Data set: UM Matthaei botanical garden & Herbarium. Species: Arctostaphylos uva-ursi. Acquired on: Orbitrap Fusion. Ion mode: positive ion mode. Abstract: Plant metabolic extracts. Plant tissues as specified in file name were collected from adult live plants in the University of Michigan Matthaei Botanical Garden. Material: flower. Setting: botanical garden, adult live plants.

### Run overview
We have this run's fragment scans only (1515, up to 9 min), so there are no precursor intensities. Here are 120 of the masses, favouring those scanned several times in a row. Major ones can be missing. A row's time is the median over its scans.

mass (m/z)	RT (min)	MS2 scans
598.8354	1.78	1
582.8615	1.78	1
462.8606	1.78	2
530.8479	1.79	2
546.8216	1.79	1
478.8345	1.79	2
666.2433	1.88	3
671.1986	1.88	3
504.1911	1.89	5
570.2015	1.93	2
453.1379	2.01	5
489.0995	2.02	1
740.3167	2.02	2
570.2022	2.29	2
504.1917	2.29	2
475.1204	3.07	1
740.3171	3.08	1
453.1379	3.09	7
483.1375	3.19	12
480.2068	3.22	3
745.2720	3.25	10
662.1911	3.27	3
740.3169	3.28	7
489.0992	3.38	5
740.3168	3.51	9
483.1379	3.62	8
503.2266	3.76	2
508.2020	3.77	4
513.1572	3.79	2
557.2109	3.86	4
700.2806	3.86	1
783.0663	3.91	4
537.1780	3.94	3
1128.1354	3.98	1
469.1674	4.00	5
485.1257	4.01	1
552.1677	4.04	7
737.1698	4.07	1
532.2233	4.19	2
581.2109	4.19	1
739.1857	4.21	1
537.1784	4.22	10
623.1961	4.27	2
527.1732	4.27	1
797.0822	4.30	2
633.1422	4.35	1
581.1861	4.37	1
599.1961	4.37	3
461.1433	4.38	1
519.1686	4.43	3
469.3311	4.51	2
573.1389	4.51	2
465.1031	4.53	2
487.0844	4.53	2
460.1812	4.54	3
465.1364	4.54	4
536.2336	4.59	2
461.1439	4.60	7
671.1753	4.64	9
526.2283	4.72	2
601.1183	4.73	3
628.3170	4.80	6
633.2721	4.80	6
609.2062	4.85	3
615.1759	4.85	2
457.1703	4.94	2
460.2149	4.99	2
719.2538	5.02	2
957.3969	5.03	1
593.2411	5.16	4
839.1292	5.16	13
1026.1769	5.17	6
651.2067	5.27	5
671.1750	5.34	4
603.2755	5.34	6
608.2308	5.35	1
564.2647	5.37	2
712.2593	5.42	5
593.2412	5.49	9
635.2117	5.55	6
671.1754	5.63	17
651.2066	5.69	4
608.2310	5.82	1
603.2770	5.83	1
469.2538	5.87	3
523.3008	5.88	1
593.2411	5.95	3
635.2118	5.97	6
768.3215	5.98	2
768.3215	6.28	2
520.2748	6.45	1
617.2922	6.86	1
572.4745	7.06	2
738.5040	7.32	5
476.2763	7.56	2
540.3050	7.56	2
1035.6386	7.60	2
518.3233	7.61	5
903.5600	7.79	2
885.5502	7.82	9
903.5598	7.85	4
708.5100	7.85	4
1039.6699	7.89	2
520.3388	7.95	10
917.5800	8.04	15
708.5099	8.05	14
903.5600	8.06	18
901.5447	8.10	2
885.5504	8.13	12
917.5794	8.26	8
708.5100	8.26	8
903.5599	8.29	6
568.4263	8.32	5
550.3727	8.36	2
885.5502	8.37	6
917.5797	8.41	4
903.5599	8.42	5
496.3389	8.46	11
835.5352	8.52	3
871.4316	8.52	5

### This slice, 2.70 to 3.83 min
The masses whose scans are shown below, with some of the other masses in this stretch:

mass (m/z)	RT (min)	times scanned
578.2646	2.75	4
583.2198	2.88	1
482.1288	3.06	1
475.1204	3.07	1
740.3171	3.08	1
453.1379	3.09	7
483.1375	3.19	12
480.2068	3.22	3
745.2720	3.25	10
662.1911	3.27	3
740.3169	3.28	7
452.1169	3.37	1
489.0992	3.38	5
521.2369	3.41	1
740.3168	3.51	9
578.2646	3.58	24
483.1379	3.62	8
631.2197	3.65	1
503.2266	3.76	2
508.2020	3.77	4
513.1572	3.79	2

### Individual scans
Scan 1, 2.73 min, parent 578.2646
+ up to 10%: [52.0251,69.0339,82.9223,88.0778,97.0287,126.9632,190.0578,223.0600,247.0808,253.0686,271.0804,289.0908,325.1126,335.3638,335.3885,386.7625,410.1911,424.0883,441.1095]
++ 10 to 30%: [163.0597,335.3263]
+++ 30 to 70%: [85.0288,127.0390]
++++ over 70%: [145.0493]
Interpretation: Tentatively CCCCOC1OC(COC2OC(COC3OC(CO)C(O)C(O)C3O)C(O)C(O)C2O)C(O)C(O)C1O or a related isomer (C22H40O16, [M+NH4]+). Confidence 0.51.
Annotated peaks:
325.1126: C12H21O10+
289.0908: C12H17O8+
271.0804: C12H15O7+
247.0808: C10H15O7+
223.0600: C11H11O5+
163.0597: C6H11O5+
145.0493: C6H9O4+
127.0390: C6H7O3+
97.0287: C5H5O2+
85.0288: C4H5O2+
69.0339: C4H5O+

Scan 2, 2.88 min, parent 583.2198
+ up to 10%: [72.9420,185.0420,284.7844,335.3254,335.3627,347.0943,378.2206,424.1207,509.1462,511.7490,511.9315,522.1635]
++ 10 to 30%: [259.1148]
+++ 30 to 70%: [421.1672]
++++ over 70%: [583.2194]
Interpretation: C22H40NaO16+; most likely C22H40O16 as [M+Na]+. No structure assigned. Confidence 0.98. Likely class: Organooxygen compounds.
Possible structures for C22H40O16 [M+Na]+ (probability):
CCCCOC1OC(CO)C(O)C(O)C1OC1OC(CO)C(O)C(O)C1OC1OC(CO)C(O)C(O)C1O (in silico) 0.07
CCCCOC1OC(CO)C(OC2OC(CO)C(OC3OC(CO)C(O)C(O)C3O)C(O)C2O)C(O)C1O 0.04
not listed 0.89
Annotated peaks:
583.2194: C22H40NaO16+ (precursor)
421.1672: C16H30NaO11+
347.0943: C12H20NaO10+
259.1148: C10H20NaO6+
185.0420: C6H10NaO5+

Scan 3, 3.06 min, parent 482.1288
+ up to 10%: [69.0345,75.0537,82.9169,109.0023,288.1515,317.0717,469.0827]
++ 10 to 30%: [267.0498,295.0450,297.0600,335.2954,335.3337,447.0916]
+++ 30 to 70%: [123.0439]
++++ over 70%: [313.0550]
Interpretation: C21H24NO12+; most likely C21H20O12 as [M+NH4]+. No structure assigned. Confidence 0.94. Likely class: Flavonoids.
Annotated peaks:
447.0916: C21H19O11+
317.0717: C9H17O12+
313.0550: C13H13O9+
297.0600: C13H13O8+
295.0450: C13H11O8+
267.0498: C12H11O7+
123.0439: C7H7O2+
69.0345: C4H5O+

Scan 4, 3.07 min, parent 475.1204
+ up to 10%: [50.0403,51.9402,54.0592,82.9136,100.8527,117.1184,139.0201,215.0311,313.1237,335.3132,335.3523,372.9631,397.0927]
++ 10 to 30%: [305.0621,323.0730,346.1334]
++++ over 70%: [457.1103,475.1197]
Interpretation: Best ion formula, uncertain: C21H24NaO11+. Confidence 0.75.
Annotated peaks:
475.1197: C21H24NaO11+ (precursor)
457.1103: C21H22NaO10+
397.0927: C21H17O8+
323.0730: C13H16NaO8+
305.0621: C13H14NaO7+
215.0311: C10H8NaO4+

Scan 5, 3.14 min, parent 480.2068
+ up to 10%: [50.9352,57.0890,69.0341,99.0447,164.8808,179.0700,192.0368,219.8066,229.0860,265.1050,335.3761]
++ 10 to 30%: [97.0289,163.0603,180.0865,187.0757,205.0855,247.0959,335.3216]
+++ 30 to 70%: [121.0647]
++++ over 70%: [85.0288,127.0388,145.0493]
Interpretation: Tentatively OCC1OC(OCCc2ccc(OC3OC(CO)C(O)C(O)C3O)cc2)C(O)C(O)C1O or a related isomer (C20H30O12, [M+NH4]+). Confidence 0.50.
Annotated peaks:
247.0959: C14H15O4+
229.0860: C14H13O3+
205.0855: C12H13O3+
187.0757: C12H11O2+
180.0865: C6H14NO5+
179.0700: C10H11O3+
163.0603: C6H11O5+
145.0493: C6H9O4+
127.0388: C6H7O3+
121.0647: C8H9O+
99.0447: C5H7O2+
97.0289: C5H5O2+
85.0288: C4H5O2+
69.0341: C4H5O+

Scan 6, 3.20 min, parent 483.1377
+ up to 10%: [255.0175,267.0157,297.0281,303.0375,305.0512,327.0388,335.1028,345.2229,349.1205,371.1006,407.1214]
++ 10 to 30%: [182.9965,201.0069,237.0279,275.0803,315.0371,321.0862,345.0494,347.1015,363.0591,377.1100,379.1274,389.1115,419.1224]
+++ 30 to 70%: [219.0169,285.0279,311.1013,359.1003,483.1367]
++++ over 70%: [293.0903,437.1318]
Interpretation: Neutral losses: CH2O2 to 437.1318, CH2O2 + H2O to 419.1224, C6H10O5 to 321.0862. Ranked ion formulas (unconfirmed): C17H28N2O12P+ 0.21.

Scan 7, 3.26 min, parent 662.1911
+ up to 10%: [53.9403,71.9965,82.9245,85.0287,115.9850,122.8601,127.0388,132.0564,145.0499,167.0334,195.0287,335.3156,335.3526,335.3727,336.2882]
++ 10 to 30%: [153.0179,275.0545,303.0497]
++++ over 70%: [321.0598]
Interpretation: C27H36NO18+; most likely C27H32O18 as [M+NH4]+. No structure assigned. Confidence 0.98. Likely class: Flavonoids.
Annotated peaks:
321.0598: C15H13O8+
303.0497: C15H11O7+
275.0545: C14H11O6+
195.0287: C9H7O5+
153.0179: C7H5O4+

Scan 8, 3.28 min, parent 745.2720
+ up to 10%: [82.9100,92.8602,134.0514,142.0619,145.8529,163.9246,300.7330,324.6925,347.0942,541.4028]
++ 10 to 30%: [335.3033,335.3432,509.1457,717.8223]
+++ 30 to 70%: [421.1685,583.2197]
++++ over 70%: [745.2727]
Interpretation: C28H50NaO21+; most likely C28H50O21 as [M+Na]+. No structure assigned. Confidence 0.92. Likely class: Organooxygen compounds. A better scan would help confirm this.
Annotated peaks:
745.2727: C28H50NaO21+ (precursor)
583.2197: C22H40NaO16+
509.1457: C18H30NaO15+
421.1685: C16H30NaO11+
347.0942: C12H20NaO10+

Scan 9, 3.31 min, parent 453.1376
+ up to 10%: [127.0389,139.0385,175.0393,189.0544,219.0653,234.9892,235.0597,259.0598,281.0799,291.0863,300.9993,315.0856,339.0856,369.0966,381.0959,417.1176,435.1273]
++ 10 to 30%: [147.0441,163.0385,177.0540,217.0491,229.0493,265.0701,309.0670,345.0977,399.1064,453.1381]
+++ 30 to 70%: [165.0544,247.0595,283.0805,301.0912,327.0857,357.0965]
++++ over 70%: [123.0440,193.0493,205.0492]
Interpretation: Tentatively Catechin 6-C-glucoside, OCC1OC(c2c(O)cc3c(c2O)CC(O)C(c2ccc(O)c(O)c2)O3)C(O)C(O)C1O or a related isomer (C21H24O11, [M+H]+). Confidence 0.51. Likely class: Flavonoids.
Possible structures for C21H24O11 [M+H]+ (probability):
Catechin 6-C-glucoside, OCC1OC(c2c(O)cc3c(c2O)CC(O)C(c2ccc(O)c(O)c2)O3)C(O)C(O)C1O 0.14
epicatechin 8-C-beta-D-glucopyranoside, OCC1OC(c2c(O)cc(O)c3c2OC(c2ccc(O)c(O)c2)C(O)C3)C(O)C(O)C1O 0.06
O=C(Cc1ccc(O)c(O)c1)Cc1c(O)cc(O)c(C2OC(CO)C(O)C(O)C2O)c1O 0.04
not listed 0.76
Annotated peaks:
453.1381: C21H25O11+ (precursor)
435.1273: C21H23O10+
417.1176: C21H21O9+
399.1064: C21H19O8+
381.0959: C21H17O7+
369.0966: C20H17O7+
357.0965: C19H17O7+
345.0977: C18H17O7+
339.0856: C19H15O6+
327.0857: C18H15O6+
315.0856: C17H15O6+
301.0912: C13H17O8+
291.0863: C15H15O6+
283.0805: C13H15O7+
265.0701: C13H13O6+
259.0598: C14H11O5+
247.0595: C13H11O5+
235.0597: C12H11O5+
229.0493: C13H9O4+
217.0491: C12H9O4+
205.0492: C11H9O4+
193.0493: C10H9O4+
189.0544: C11H9O3+
177.0540: C10H9O3+
175.0393: C10H7O3+
165.0544: C9H9O3+
163.0385: C9H7O3+
147.0441: C9H7O2+
139.0385: C7H7O3+
127.0389: C6H7O3+
123.0440: C7H7O2+

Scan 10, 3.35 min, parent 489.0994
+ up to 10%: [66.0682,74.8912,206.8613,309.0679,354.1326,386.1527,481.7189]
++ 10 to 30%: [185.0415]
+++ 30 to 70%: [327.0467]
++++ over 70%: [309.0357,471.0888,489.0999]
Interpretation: C21H22NaO12+; most likely C21H22O12 as [M+Na]+. No structure assigned. Confidence 0.98.
Annotated peaks:
489.0999: C21H22NaO12+ (precursor)
471.0888: C21H20NaO11+
327.0467: C15H12NaO7+
309.0357: C15H10NaO6+
185.0415: C6H10NaO5+

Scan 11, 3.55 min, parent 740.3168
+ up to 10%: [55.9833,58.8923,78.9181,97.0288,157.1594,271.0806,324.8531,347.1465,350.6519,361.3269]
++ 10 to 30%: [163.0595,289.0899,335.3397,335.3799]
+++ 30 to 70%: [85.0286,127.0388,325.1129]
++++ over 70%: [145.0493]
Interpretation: C28H54NO21+; most likely C28H50O21 as [M+NH4]+. No structure assigned. Confidence 0.96. Likely class: Organooxygen compounds.
Possible structures for C28H50O21 [M+NH4]+ (probability):
CCCCOC1OC(CO)C(OC2OC(CO)C(OC3OC(CO)C(OC4OC(CO)C(O)C(O)C4O)C(O)C3O)C(O)C2O)C(O)C1O 0.05
CCOC1C(CO)OC(OC2C(COC3OC(CO)C(OC4OC(CO)C(OCC)C(O)C4O)C(O)C3O)OC(O)C(O)C2O)C(O)C1O 0.04
CCCCOC1OC(COC2OC(CO)C(O)C(O)C2O)C(OC2OC(CO)C(O)C(O)C2O)C(OC2OC(CO)C(O)C(O)C2O)C1O 0.03
not listed 0.88
Annotated peaks:
325.1129: C12H21O10+
271.0806: C12H15O7+
163.0595: C6H11O5+
157.1594: C10H21O+
145.0493: C6H9O4+
127.0388: C6H7O3+
97.0288: C5H5O2+
85.0286: C4H5O2+

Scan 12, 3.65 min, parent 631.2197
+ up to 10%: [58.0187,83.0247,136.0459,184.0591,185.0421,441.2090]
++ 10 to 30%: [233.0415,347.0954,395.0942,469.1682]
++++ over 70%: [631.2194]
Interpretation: Best ion formula, uncertain: C26H40NaO16+. Confidence 0.83.
Possible structures for C26H40O16 [M+Na]+ (probability):
OCC1OC(OCC2OC(OCCc3ccccc3)C(OC3OC(CO)C(O)C(O)C3O)C(O)C2O)C(O)C(O)C1O 0.12
not listed 0.88
Annotated peaks:
631.2194: C26H40NaO16+ (precursor)
469.1682: C20H30NaO11+
441.2090: C20H34NaO9+
395.0942: C16H20NaO10+
347.0954: C12H20NaO10+
233.0415: C10H10NaO5+
185.0421: C6H10NaO5+

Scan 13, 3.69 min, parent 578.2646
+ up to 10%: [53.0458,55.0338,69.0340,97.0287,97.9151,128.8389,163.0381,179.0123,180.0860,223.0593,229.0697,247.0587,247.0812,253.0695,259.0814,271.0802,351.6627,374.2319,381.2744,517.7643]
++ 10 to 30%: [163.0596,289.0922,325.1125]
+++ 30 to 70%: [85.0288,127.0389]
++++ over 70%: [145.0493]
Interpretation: Tentatively CCCCOC1OC(COC2OC(COC3OC(CO)C(O)C(O)C3O)C(O)C(O)C2O)C(O)C(O)C1O or a related isomer (C22H40O16, [M+NH4]+). Confidence 0.51.
Annotated peaks:
325.1125: C12H21O10+
289.0922: C12H17O8+
271.0802: C12H15O7+
223.0593: C11H11O5+
163.0596: C6H11O5+
145.0493: C6H9O4+
127.0389: C6H7O3+
97.0287: C5H5O2+
85.0288: C4H5O2+

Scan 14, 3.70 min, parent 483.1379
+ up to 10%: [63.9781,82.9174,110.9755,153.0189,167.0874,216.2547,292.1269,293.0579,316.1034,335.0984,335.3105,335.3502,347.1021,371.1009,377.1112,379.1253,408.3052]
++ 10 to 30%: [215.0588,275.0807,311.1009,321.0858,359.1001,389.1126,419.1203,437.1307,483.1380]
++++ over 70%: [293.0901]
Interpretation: Neutral losses: C6H10O5 to 321.0858. Ranked ion formulas (unconfirmed): C17H28N2O12P+ 0.26.

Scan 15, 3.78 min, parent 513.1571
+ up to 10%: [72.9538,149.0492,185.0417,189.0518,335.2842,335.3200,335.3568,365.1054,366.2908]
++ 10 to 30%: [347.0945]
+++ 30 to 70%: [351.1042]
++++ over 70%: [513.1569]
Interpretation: C21H30NaO13+; most likely C21H30O13 as [M+Na]+. No structure assigned. Confidence 0.97.
Annotated peaks:
513.1569: C21H30NaO13+ (precursor)
365.1054: C12H22NaO11+
351.1042: C15H20NaO8+
347.0945: C12H20NaO10+
189.0518: C9H10NaO3+
185.0417: C6H10NaO5+

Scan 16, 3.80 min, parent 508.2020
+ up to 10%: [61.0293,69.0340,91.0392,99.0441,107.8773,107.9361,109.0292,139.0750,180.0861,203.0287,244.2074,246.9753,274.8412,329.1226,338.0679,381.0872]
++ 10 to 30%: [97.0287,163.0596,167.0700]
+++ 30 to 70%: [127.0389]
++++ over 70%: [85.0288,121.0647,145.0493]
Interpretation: Appears at about the same time as scan 15, and the two masses fit one molecule, C21H30O13, as [M+Na]+ there and [M+NH4]+ here. So this ion is probably C21H34NO13+.
Annotated peaks:
180.0861: C6H14NO5+
167.0700: C9H11O3+
163.0596: C6H11O5+
145.0493: C6H9O4+
127.0389: C6H7O3+
121.0647: C8H9O+
109.0292: C6H5O2+
99.0441: C5H7O2+
97.0287: C5H5O2+
91.0392: C3H7O3+
85.0288: C4H5O2+
69.0340: C4H5O+
61.0293: C2H5O2+

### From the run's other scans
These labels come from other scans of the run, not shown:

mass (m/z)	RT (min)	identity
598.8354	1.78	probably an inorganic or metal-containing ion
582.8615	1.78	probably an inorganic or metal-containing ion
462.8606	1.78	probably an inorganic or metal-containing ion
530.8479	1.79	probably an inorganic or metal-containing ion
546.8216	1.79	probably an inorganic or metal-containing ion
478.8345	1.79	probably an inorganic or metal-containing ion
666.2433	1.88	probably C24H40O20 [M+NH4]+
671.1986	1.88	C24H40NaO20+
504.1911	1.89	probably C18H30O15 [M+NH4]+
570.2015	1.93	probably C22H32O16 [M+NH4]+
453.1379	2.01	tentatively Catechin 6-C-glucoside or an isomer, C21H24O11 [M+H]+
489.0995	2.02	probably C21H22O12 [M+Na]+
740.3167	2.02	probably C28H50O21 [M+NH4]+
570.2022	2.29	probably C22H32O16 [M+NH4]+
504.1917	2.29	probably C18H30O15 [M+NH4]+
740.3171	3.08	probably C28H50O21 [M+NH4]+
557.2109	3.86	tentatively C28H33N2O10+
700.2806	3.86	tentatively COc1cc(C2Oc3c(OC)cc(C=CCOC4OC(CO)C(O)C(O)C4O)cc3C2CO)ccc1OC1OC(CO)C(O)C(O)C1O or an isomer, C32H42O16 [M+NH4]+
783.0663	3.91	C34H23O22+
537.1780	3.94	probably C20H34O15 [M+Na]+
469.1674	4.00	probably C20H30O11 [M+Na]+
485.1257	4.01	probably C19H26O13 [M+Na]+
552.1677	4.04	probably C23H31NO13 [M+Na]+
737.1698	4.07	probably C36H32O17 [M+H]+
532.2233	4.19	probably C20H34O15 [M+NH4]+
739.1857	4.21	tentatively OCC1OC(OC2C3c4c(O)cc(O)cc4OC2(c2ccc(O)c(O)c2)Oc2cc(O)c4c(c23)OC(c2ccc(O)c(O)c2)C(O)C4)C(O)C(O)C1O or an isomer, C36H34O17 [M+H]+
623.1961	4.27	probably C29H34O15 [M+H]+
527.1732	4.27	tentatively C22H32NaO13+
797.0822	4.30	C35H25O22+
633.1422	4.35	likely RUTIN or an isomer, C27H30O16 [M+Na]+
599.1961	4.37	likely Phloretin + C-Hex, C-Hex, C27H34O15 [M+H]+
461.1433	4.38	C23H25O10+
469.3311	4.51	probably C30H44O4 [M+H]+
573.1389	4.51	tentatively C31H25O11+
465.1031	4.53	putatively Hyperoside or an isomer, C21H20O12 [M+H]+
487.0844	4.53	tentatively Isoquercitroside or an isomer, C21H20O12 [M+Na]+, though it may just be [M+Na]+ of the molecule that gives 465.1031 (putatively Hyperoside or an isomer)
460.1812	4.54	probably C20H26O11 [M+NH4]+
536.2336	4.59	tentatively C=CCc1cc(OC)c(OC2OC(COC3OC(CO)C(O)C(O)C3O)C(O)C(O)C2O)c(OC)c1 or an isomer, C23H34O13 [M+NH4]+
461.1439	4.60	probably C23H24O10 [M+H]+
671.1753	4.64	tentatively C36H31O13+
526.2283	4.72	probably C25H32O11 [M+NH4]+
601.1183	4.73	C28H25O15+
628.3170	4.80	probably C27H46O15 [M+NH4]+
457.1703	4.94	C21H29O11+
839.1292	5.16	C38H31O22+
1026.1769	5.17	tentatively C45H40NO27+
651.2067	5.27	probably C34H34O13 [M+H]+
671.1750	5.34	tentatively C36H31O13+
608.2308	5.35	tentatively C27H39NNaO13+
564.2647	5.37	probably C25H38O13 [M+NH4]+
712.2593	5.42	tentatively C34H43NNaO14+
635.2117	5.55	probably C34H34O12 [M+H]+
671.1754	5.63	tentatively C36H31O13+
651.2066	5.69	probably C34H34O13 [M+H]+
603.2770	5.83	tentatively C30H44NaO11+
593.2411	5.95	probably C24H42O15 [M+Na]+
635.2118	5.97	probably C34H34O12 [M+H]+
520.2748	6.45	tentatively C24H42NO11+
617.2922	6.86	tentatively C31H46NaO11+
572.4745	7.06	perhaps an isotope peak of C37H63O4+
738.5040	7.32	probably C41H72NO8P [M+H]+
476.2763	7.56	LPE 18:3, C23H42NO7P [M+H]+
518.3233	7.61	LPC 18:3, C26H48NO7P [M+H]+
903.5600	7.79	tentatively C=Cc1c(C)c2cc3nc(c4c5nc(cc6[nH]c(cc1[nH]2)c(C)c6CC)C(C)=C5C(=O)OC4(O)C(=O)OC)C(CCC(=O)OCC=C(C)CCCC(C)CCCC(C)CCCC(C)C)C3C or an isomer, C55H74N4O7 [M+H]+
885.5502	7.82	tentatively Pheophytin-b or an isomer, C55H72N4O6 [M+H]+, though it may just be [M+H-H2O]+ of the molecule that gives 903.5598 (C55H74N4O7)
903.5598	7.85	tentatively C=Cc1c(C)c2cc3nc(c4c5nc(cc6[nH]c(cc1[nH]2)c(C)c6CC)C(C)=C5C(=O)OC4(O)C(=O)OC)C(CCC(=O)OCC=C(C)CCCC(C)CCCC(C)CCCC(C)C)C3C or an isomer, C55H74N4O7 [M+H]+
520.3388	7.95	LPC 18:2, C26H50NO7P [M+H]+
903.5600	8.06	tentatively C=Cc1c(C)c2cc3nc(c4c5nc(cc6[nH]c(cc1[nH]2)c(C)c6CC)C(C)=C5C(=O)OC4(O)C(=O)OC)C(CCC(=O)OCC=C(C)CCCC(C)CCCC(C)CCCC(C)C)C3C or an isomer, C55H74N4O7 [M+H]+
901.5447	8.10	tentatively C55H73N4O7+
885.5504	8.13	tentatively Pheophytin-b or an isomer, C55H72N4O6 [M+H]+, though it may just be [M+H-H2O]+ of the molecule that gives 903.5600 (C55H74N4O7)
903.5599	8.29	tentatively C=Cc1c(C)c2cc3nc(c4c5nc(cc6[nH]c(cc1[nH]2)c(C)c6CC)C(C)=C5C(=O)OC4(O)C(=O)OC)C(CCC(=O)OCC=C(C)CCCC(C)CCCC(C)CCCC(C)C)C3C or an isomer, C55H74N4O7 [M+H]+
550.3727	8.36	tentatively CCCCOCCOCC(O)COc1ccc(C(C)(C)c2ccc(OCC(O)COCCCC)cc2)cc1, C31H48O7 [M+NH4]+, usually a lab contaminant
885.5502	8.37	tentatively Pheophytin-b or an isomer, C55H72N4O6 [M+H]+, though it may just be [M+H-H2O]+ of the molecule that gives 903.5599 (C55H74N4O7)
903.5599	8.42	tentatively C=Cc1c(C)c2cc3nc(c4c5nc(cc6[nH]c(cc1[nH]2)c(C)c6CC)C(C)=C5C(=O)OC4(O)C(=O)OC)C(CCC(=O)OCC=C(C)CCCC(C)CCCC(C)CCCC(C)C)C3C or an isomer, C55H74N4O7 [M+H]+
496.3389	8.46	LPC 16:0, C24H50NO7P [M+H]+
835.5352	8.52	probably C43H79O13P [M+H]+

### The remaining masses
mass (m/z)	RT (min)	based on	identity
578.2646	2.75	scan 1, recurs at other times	tentatively CCCCOC1OC(COC2OC(COC3OC(CO)C(O)C(O)C3O)C(O)C(O)C2O)C(O)C(O)C1O or an isomer, C22H40O16 [M+NH4]+ (perhaps background, or a peak's tail)
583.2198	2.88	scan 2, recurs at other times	probably C22H40O16 [M+Na]+ (perhaps background, or a peak's tail)
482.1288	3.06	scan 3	probably C21H20O12 [M+NH4]+
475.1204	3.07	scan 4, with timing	probably [M+Na]+ of the molecule that gives 453.1379 (tentatively Catechin 6-C-glucoside or an isomer)
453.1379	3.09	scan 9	tentatively Catechin 6-C-glucoside or an isomer, C21H24O11 [M+H]+
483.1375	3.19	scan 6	unknown
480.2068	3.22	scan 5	tentatively OCC1OC(OCCc2ccc(OC3OC(CO)C(O)C(O)C3O)cc2)C(O)C(O)C1O or an isomer, C20H30O12 [M+NH4]+
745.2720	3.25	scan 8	probably C28H50O21 [M+Na]+
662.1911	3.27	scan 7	probably C27H32O18 [M+NH4]+
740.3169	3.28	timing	probably [M+NH4]+ of the molecule that gives 745.2720 (C28H50O21)
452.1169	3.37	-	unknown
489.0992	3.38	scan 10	probably C21H22O12 [M+Na]+
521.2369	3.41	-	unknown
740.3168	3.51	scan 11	probably C28H50O21 [M+NH4]+
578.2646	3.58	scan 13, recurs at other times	tentatively CCCCOC1OC(COC2OC(COC3OC(CO)C(O)C(O)C3O)C(O)C(O)C2O)C(O)C(O)C1O or an isomer, C22H40O16 [M+NH4]+ (perhaps background, or a peak's tail)
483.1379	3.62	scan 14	unknown
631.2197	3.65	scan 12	tentatively C26H40NaO16+
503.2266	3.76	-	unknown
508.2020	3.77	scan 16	probably C21H30O13 [M+NH4]+
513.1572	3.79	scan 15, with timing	probably [M+Na]+ of the molecule that gives 508.2020 (C21H30O13)
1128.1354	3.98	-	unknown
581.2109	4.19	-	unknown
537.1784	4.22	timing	probably [M+Na]+ of the molecule that gives 532.2233 (C20H34O15)
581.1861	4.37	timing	probably [M+H-H2O]+ of the molecule that gives 599.1961 (likely Phloretin + C-Hex, C-Hex)
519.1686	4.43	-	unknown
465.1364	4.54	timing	probably [M+Na]+ of the molecule that gives 460.1812 (C20H26O11)
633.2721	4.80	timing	probably [M+Na]+ of the molecule that gives 628.3170 (C27H46O15)
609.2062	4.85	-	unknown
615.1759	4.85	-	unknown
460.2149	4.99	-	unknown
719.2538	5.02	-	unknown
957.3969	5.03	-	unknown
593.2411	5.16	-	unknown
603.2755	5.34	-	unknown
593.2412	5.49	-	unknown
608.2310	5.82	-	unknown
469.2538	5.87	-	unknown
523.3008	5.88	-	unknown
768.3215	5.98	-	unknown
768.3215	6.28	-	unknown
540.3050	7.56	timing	probably [M+Na]+ of the molecule that gives 518.3233 (LPC 18:3)
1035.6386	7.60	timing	probably [2M+H]+ of the molecule that gives 518.3233 (LPC 18:3)
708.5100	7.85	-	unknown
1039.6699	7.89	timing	probably [2M+H]+ of the molecule that gives 520.3388 (LPC 18:2)
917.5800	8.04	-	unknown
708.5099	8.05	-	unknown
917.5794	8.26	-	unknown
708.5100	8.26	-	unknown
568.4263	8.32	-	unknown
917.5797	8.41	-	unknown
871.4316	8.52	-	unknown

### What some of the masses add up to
- At 3.09 min, 2 masses probably come from one molecule, tentatively Catechin 6-C-glucoside or an isomer (C21H24O11): 453.1379 [M+H]+ and 475.1204 [M+Na]+.
- At 3.25 min, 2 masses probably come from one molecule, C28H50O21: 745.2720 [M+Na]+ and 740.3169 [M+NH4]+.
- At 3.77 min, 2 masses probably come from one molecule, C21H30O13: 508.2020 [M+NH4]+ and 513.1572 [M+Na]+.
- At 4.19 min, 2 masses probably come from one molecule, C20H34O15: 532.2233 [M+NH4]+ and 537.1784 [M+Na]+.
- At 4.37 min, 2 masses probably come from one molecule, likely Phloretin + C-Hex, C-Hex (C27H34O15): 599.1961 [M+H]+ and 581.1861 [M+H-H2O]+.
- At 4.54 min, 2 masses probably come from one molecule, C20H26O11: 460.1812 [M+NH4]+ and 465.1364 [M+Na]+.
- At 4.80 min, 2 masses probably come from one molecule, C27H46O15: 628.3170 [M+NH4]+ and 633.2721 [M+Na]+.
- At 7.61 min, 3 masses probably come from one molecule, LPC 18:3 (C26H48NO7P): 518.3233 [M+H]+, 540.3050 [M+Na]+ and 1035.6386 [2M+H]+.
- At 7.95 min, 2 masses probably come from one molecule, LPC 18:2 (C26H50NO7P): 520.3388 [M+H]+ and 1039.6699 [2M+H]+.